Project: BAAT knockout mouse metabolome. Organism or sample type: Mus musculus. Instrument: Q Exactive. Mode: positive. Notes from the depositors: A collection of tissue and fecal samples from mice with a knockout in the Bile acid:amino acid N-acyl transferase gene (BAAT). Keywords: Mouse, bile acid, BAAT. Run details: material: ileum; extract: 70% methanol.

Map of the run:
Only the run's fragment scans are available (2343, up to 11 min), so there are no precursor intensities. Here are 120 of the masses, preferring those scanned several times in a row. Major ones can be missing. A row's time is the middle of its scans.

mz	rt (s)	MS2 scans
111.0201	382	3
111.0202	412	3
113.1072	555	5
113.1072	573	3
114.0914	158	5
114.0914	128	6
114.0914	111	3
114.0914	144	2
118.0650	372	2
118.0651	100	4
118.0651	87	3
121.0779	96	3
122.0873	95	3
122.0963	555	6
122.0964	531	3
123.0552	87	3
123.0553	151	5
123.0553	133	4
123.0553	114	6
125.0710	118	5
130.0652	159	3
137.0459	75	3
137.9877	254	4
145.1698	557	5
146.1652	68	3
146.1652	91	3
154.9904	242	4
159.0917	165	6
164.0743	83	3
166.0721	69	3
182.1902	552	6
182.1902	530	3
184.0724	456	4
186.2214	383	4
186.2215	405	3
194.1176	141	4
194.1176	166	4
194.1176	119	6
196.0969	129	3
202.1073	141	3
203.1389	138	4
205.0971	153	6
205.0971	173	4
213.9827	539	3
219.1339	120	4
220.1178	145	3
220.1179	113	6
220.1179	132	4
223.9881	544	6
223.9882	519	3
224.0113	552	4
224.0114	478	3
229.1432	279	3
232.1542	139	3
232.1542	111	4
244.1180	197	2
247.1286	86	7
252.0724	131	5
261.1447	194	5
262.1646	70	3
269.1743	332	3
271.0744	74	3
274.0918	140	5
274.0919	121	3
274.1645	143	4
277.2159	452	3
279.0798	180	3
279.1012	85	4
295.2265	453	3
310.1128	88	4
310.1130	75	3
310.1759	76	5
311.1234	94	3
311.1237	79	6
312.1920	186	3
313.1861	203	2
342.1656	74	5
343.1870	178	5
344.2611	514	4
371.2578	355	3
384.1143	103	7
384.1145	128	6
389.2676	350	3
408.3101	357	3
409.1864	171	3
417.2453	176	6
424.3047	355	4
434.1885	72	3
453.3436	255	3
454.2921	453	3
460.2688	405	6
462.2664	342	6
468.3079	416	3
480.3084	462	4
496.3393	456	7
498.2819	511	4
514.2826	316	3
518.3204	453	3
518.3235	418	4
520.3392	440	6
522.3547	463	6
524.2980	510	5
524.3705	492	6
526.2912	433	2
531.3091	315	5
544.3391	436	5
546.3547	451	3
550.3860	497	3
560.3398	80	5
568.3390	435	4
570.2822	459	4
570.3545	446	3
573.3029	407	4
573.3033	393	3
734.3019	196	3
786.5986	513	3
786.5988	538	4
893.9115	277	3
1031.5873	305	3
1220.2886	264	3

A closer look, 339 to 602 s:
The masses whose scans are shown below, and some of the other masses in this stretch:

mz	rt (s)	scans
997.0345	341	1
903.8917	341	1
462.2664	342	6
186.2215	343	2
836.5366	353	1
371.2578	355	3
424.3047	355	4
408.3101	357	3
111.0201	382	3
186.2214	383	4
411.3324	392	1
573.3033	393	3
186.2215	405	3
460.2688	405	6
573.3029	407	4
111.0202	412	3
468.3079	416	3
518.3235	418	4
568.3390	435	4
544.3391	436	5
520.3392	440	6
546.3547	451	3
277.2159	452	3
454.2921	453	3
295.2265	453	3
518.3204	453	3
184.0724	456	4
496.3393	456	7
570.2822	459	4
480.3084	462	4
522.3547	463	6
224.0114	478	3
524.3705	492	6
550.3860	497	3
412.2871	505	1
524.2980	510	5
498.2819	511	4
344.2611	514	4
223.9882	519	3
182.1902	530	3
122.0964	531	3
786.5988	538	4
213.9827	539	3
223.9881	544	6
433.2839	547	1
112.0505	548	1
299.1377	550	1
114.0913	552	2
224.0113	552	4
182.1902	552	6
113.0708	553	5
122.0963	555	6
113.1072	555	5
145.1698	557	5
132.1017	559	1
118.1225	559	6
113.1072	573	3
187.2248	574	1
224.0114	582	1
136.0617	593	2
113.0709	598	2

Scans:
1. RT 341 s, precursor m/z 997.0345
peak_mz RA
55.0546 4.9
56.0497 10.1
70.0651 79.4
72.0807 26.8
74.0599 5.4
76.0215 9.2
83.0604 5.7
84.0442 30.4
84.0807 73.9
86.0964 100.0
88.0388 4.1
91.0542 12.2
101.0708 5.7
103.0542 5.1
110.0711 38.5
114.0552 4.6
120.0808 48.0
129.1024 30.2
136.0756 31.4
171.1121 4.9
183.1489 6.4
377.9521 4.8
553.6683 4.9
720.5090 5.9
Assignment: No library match. No formula scored well. Low-mass fragments fit 136.0756 C8H10NO+, 129.1024 C6H13N2O+, 120.0808 C8H10N+, 110.0711 C5H8N3+, 103.0542 C8H7+, 101.0708 C4H9N2O+, 91.0542 C7H7+, 86.0964 C5H12N+, 84.0807 C5H10N+, 84.0442 C4H6NO+, 83.0604 C4H7N2+, 74.0599 C3H8NO+, 72.0807 C4H10N+, 70.0651 C4H8N+, 56.0497 C3H6N+. Commonly read as 136.0756 (tyrosine immonium), 120.0808 (phenylalanine immonium), 110.0711 (histidine immonium), though other structures fit.

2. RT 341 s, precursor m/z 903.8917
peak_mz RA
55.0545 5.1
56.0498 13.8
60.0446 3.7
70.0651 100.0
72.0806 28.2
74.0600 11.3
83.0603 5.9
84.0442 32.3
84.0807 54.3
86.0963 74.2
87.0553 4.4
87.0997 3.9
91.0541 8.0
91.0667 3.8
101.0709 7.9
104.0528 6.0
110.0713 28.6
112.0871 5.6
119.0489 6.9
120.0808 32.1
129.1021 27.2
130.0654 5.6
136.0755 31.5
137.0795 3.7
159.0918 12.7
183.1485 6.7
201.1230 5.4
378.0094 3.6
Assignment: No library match. No formula scored well. Low-mass fragments fit 159.0918 C10H11N2+, 136.0755 C8H10NO+, 130.0654 C9H8N+, 129.1021 C6H13N2O+, 120.0808 C8H10N+, 112.0871 C5H10N3+, 110.0713 C5H8N3+, 101.0709 C4H9N2O+, 91.0541 C7H7+, 86.0963 C5H12N+, 84.0807 C5H10N+, 84.0442 C4H6NO+, 83.0603 C4H7N2+, 74.0600 C3H8NO+, 72.0806 C4H10N+, 70.0651 C4H8N+, 56.0498 C3H6N+, 55.0545 C4H7+. Commonly read as 136.0755 (tyrosine immonium), 120.0808 (phenylalanine immonium), 110.0713 (histidine immonium), though other structures fit.

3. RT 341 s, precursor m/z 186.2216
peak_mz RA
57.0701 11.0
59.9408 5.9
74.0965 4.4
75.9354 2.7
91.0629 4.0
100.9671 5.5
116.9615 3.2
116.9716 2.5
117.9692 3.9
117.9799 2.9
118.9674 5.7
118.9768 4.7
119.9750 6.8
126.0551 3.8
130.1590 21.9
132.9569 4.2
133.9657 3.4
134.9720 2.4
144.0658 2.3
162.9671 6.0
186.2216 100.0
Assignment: The ion is C12H28N+.

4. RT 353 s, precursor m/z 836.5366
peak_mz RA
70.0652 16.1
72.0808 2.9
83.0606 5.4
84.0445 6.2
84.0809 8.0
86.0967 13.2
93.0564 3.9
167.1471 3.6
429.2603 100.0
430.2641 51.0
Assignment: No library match. No formula scored well. Low-mass fragments fit 86.0967 C5H12N+, 84.0809 C5H10N+, 84.0445 C4H6NO+, 83.0606 C4H7N2+, 70.0652 C4H8N+. Commonly read as 70.0652 (proline immonium), though other structures fit.

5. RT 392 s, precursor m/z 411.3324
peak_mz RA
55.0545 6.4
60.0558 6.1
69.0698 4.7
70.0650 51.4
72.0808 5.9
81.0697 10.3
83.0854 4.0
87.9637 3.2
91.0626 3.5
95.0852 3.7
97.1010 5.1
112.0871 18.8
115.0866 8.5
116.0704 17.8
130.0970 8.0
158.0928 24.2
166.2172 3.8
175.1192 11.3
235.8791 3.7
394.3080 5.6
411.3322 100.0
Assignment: [M+H]+ of C22H42N4O3. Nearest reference: FA 16:1 amide of arginine; the fit is partial. The chain is known only by its carbons and double bonds. Compound class: N-acyl amide.
Peak assignments:
- m/z 55.0545 C4H7+
- m/z 69.0698 C5H9+
- m/z 70.0650 C4H8N+
- m/z 72.0808 C4H10N+
- m/z 81.0697 C6H9+
- m/z 83.0854 C6H11+
- m/z 95.0852 C7H11+
- m/z 97.1010 C7H13+
- m/z 112.0871 C5H10N3+
- m/z 115.0866 C5H11N2O+
- m/z 116.0704 C5H10NO2+
- m/z 130.0970 C5H12N3O+
- m/z 158.0928 C6H12N3O2+
- m/z 175.1192 C6H15N4O2+
- m/z 411.3322 C22H43N4O3+ (precursor)

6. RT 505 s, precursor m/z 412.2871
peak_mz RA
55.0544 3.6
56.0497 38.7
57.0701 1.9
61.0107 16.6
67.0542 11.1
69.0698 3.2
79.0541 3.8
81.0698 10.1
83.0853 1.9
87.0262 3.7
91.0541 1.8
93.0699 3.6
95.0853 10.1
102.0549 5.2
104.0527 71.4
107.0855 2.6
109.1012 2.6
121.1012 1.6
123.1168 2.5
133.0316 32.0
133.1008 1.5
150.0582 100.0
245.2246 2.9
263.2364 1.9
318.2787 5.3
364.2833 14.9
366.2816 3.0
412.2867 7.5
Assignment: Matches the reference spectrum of FA 18:2 amide of methionine: C23H41NO3S, ion [M+H]+. Double-bond position and branching are not determined.
Peak assignments:
- m/z 55.0544 C4H7+
- m/z 56.0497 C3H6N+
- m/z 57.0701 C4H9+
- m/z 61.0107 C2H5S+
- m/z 67.0542 C5H7+
- m/z 69.0698 C5H9+
- m/z 79.0541 C6H7+
- m/z 81.0698 C6H9+
- m/z 83.0853 C6H11+
- m/z 87.0262 C4H7S+
- m/z 91.0541 C7H7+
- m/z 93.0699 C7H9+
- m/z 95.0853 C7H11+
- m/z 102.0549 C4H8NO2+
- m/z 104.0527 C4H10NS+
- m/z 107.0855 C8H11+
- m/z 109.1012 C8H13+
- m/z 121.1012 C9H13+
- m/z 123.1168 C9H15+
- m/z 133.0316 C5H9O2S+
- m/z 133.1008 C10H13+
- m/z 150.0582 C5H12NO2S+
- m/z 263.2364 C18H31O+
- m/z 318.2787 C21H36NO+
- m/z 364.2833 C22H38NO3+
- m/z 366.2816 C22H40NOS+
- m/z 412.2867 C23H42NO3S+ (precursor)

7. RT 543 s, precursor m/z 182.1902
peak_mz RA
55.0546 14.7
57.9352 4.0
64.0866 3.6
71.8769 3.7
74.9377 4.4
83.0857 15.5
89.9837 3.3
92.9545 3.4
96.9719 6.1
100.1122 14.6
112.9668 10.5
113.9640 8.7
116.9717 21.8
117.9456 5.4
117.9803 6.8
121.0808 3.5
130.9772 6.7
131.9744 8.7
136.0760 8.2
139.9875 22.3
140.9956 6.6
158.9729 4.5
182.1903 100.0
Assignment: The ion is C12H24N+.

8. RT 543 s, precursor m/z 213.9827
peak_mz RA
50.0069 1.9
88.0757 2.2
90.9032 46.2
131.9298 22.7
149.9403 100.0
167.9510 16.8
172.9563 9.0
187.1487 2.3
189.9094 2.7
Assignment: Reads as inorganic or metal-containing ion. Estimated probability 0.80.

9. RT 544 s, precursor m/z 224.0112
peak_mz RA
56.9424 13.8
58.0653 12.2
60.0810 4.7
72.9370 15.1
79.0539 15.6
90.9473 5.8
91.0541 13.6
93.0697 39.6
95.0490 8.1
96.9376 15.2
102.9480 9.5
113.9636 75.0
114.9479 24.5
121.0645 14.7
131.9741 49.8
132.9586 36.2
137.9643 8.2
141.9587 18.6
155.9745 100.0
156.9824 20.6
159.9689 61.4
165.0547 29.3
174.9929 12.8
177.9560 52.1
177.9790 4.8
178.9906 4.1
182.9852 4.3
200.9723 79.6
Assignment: Reads as inorganic or metal-containing ion. Estimated probability 0.80.

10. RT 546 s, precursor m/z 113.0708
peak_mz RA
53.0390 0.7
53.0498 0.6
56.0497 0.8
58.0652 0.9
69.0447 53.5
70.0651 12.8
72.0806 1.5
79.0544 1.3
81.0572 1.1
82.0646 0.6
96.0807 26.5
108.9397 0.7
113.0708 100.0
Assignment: C5H9N2O+; most likely C5H8N2O as [M+H]+. No structure assigned. Estimated probability 0.74.
Peak assignments:
- m/z 69.0447 C3H5N2+
- m/z 70.0651 C4H8N+
- m/z 113.0708 C5H9N2O+ (precursor)

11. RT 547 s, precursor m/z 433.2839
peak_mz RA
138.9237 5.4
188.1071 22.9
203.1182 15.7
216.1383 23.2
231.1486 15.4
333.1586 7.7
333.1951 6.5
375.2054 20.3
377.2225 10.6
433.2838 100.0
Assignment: Likely CCOc1ccc2c(c1)C(C)=CC(C)(C)N2c1cc(OCC)cc2c1NC(C)(C)C=C2C (C28H36N2O2, [M+H]+). Estimated probability 0.77. Class: Quinolines and derivatives.
Peak assignments:
- m/z 188.1071 C12H14NO+
- m/z 203.1182 C12H15N2O+
- m/z 216.1383 C14H18NO+
- m/z 231.1486 C14H19N2O+
- m/z 333.1586 C21H21N2O2+
- m/z 333.1951 C22H25N2O+
- m/z 375.2054 C24H27N2O2+
- m/z 377.2225 C24H29N2O2+
- m/z 433.2838 C28H37N2O2+ (precursor)
Candidates for C28H36N2O2 [M+H]+, with the chance of each:
- 0.77 CCOc1ccc2c(c1)C(C)=CC(C)(C)N2c1cc(OCC)cc2c1NC(C)(C)C=C2C
- 0.04 CCOc1ccc2c(c1)C(C)=CC(C)(C)N2c1c(OCC)ccc2c1C(C)=CC(C)(C)N2
- 0.19 not listed

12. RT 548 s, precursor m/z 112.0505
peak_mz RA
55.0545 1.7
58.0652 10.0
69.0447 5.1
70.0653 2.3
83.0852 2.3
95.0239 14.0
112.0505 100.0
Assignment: Likely Cytosine, N=c1ccnc(O)[nH]1 (C4H5N3O, [M+H]+). Estimated probability 0.76. Class: Diazines.
Peak assignments:
- m/z 69.0447 C3H5N2+
- m/z 95.0239 C4H3N2O+
- m/z 112.0505 C4H6N3O+ (precursor)
Candidates for C4H5N3O [M+H]+, with the chance of each:
- 0.76 Cytosine, N=c1ccnc(O)[nH]1
- 0.24 not listed

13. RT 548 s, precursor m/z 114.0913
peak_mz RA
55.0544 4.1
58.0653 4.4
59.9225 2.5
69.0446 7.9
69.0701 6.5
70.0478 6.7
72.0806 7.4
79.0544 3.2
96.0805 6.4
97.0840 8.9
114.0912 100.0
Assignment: The ion is C6H12NO+. Estimated probability 1.00.
Peak assignments:
- m/z 55.0544 C4H7+
- m/z 58.0653 C3H8N+
- m/z 69.0701 C5H9+
- m/z 72.0806 C4H10N+
- m/z 79.0544 C6H7+
- m/z 96.0805 C6H10N+
- m/z 114.0912 C6H12NO+ (precursor)
Candidates, with the chance of each:
- 0.12 Caprolactam, OC1=NCCCCC1 as [M+H]+
- 0.06 5-iminohexan-2-one, CC(=N)CCC(C)=O as [M+H]+
- 0.04 Aminocaproic acid, NCCCCCC(=O)O as [M+H-H2O]+
- 0.78 not listed

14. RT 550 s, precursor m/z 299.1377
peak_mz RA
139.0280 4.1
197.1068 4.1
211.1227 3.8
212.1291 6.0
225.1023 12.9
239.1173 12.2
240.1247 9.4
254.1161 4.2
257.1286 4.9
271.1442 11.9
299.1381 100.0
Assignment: C17H19N2O3+; most likely C17H18N2O3 as [M+H]+. No structure assigned. Estimated probability 0.73.
Peak assignments:
- m/z 197.1068 C13H13N2+
- m/z 211.1227 C14H15N2+
- m/z 225.1023 C14H13N2O+
- m/z 239.1173 C15H15N2O+
- m/z 240.1247 C15H16N2O+•
- m/z 257.1286 C15H17N2O2+
- m/z 271.1442 C16H19N2O2+
- m/z 299.1381 C17H19N2O3+ (precursor)

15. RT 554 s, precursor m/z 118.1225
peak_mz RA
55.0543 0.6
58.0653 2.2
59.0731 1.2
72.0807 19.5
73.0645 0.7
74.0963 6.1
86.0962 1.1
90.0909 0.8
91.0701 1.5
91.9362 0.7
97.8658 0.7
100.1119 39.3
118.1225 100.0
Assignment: Likely N,N-Diethylethanolamine, CCN(CC)CCO (C6H15NO, [M+H]+). Estimated probability 0.89. Class: Organonitrogen compounds.
Peak assignments:
- m/z 58.0653 C3H8N+
- m/z 72.0807 C4H10N+
- m/z 74.0963 C4H12N+
- m/z 100.1119 C6H14N+
- m/z 118.1225 C6H16NO+ (precursor)
Candidates for C6H15NO [M+H]+, with the chance of each:
- 0.89 N,N-Diethylethanolamine, CCN(CC)CCO
- 0.11 not listed

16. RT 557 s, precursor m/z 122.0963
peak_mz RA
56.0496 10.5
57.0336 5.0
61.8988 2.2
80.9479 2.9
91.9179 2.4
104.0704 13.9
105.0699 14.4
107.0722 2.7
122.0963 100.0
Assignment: Tentatively Phenethylamine, NCCc1ccccc1 (C8H11N, [M+H]+).

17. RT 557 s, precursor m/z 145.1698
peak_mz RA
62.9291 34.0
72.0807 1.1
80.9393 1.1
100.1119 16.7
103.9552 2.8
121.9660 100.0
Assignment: C8H21N2+; most likely C8H20N2 as [M+H]+. No structure assigned. Some main peaks are unassigned, so the spectrum may be mixed.

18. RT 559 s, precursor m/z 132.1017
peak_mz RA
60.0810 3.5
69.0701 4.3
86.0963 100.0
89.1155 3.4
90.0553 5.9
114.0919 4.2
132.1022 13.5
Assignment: Tentatively Leucine, CC(C)CC(N)C(=O)O or a related isomer (C6H13NO2, [M+H]+). Estimated probability 0.51. Class: Carboxylic acids and derivatives.
Peak assignments:
- m/z 69.0701 C5H9+
- m/z 86.0963 C5H12N+
- m/z 90.0553 C3H8NO2+
- m/z 114.0919 C6H12NO+
- m/z 132.1022 C6H14NO2+ (precursor)

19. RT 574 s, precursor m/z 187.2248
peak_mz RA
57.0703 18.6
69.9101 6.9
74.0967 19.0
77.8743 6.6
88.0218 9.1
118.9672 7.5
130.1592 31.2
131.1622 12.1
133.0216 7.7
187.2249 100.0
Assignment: The ion is C12H28N+. Estimated probability 0.98. Class: Organonitrogen compounds. The selected precursor is its M+1 isotope peak.

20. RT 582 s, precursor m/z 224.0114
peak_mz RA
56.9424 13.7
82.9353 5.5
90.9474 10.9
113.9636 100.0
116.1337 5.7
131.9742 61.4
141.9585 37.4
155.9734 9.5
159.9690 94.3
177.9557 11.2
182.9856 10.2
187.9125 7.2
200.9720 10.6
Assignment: Reads as inorganic or metal-containing ion. Estimated probability 0.80.

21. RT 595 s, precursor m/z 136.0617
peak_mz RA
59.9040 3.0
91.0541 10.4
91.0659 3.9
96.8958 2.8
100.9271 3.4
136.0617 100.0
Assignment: Ion formula probably C5H6N5+.

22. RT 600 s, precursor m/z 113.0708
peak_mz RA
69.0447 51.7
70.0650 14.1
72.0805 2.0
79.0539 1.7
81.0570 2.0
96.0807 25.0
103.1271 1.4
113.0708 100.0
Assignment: Likely OCCn1ccnc1 (C5H8N2O, [M+H]+). Estimated probability 0.75.
Peak assignments:
- m/z 69.0447 C3H5N2+
- m/z 70.0650 C4H8N+
- m/z 113.0708 C5H9N2O+ (precursor)
Candidates for C5H8N2O [M+H]+, with the chance of each:
- 0.75 OCCn1ccnc1
- 0.25 not listed

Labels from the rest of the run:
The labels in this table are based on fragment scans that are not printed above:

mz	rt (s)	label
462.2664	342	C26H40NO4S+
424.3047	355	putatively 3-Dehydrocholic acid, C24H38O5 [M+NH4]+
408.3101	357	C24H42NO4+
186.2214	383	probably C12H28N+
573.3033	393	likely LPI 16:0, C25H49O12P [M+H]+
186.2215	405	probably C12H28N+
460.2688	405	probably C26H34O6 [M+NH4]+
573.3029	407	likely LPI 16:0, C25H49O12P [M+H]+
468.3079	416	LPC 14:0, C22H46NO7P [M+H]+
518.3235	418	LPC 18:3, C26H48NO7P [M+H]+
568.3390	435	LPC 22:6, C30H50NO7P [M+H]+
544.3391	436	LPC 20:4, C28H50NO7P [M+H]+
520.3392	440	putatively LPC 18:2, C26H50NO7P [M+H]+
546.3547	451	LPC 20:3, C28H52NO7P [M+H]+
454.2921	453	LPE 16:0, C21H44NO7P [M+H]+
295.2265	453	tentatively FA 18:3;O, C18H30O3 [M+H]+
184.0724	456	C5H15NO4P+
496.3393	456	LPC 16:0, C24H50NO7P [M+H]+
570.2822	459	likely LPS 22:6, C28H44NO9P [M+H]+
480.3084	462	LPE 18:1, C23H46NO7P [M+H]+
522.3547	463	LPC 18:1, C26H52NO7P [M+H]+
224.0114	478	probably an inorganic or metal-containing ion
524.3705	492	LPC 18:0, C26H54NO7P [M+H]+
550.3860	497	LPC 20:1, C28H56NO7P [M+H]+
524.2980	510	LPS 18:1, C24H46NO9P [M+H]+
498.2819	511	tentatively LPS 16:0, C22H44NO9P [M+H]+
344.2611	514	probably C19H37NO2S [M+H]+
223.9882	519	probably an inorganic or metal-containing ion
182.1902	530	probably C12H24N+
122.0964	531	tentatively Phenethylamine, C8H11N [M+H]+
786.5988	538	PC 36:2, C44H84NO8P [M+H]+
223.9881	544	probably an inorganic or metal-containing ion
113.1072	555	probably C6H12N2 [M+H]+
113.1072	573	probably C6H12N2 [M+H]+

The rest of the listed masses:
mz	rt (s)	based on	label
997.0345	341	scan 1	no label
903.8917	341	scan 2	no label
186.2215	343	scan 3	probably C12H28N+
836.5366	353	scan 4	no label
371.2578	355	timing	probably [M+H-2H2O]+ of the molecule that gives 424.3047 (putatively 3-Dehydrocholic acid)
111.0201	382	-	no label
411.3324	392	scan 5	tentatively FA 16:1 amide of arginine or an isomer, C22H42N4O3 [M+H]+
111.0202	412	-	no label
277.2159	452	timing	probably [M+H-H2O]+ of the molecule that gives 295.2265 (tentatively FA 18:3;O)
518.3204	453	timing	probably [M+Na]+ of the molecule that gives 496.3393 (LPC 16:0)
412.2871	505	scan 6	putatively FA 18:2 amide of methionine, C23H41NO3S [M+H]+
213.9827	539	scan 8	probably an inorganic or metal-containing ion
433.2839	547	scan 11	likely CCOc1ccc2c(c1)C(C)=CC(C)(C)N2c1cc(OCC)cc2c1NC(C)(C)C=C2C, C28H36N2O2 [M+H]+, usually a lab contaminant
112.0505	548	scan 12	likely Cytosine, C4H5N3O [M+H]+
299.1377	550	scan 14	probably C17H18N2O3 [M+H]+
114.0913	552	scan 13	C6H12NO+
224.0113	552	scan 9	probably an inorganic or metal-containing ion
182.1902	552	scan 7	probably C12H24N+
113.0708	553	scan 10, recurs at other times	probably C5H8N2O [M+H]+ (perhaps background, or a peak's tail)
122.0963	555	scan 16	tentatively Phenethylamine, C8H11N [M+H]+
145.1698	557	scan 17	probably C8H20N2 [M+H]+ (the spectrum may be mixed)
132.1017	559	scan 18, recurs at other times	tentatively Leucine or an isomer, C6H13NO2 [M+H]+ (perhaps background, or a peak's tail)
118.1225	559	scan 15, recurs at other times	likely N,N-Diethylethanolamine, C6H15NO [M+H]+, usually a lab contaminant (perhaps background, or a peak's tail)
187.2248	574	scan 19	perhaps an isotope peak of C12H28N+
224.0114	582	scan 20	probably an inorganic or metal-containing ion
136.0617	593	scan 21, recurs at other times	tentatively C5H6N5+ (perhaps background, or a peak's tail)
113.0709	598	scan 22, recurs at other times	likely OCCn1ccnc1, C5H8N2O [M+H]+ (perhaps background, or a peak's tail)

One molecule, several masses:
- At 355 s, 2 masses probably come from one molecule, putatively 3-Dehydrocholic acid (C24H38O5): 424.3047 [M+NH4]+ and 371.2578 [M+H-2H2O]+.
- At 453 s, 2 masses probably come from one molecule, tentatively FA 18:3;O (C18H30O3): 295.2265 [M+H]+ and 277.2159 [M+H-H2O]+.
- At 456 s, 2 masses probably come from one molecule, LPC 16:0 (C24H50NO7P): 496.3393 [M+H]+ and 518.3204 [M+Na]+.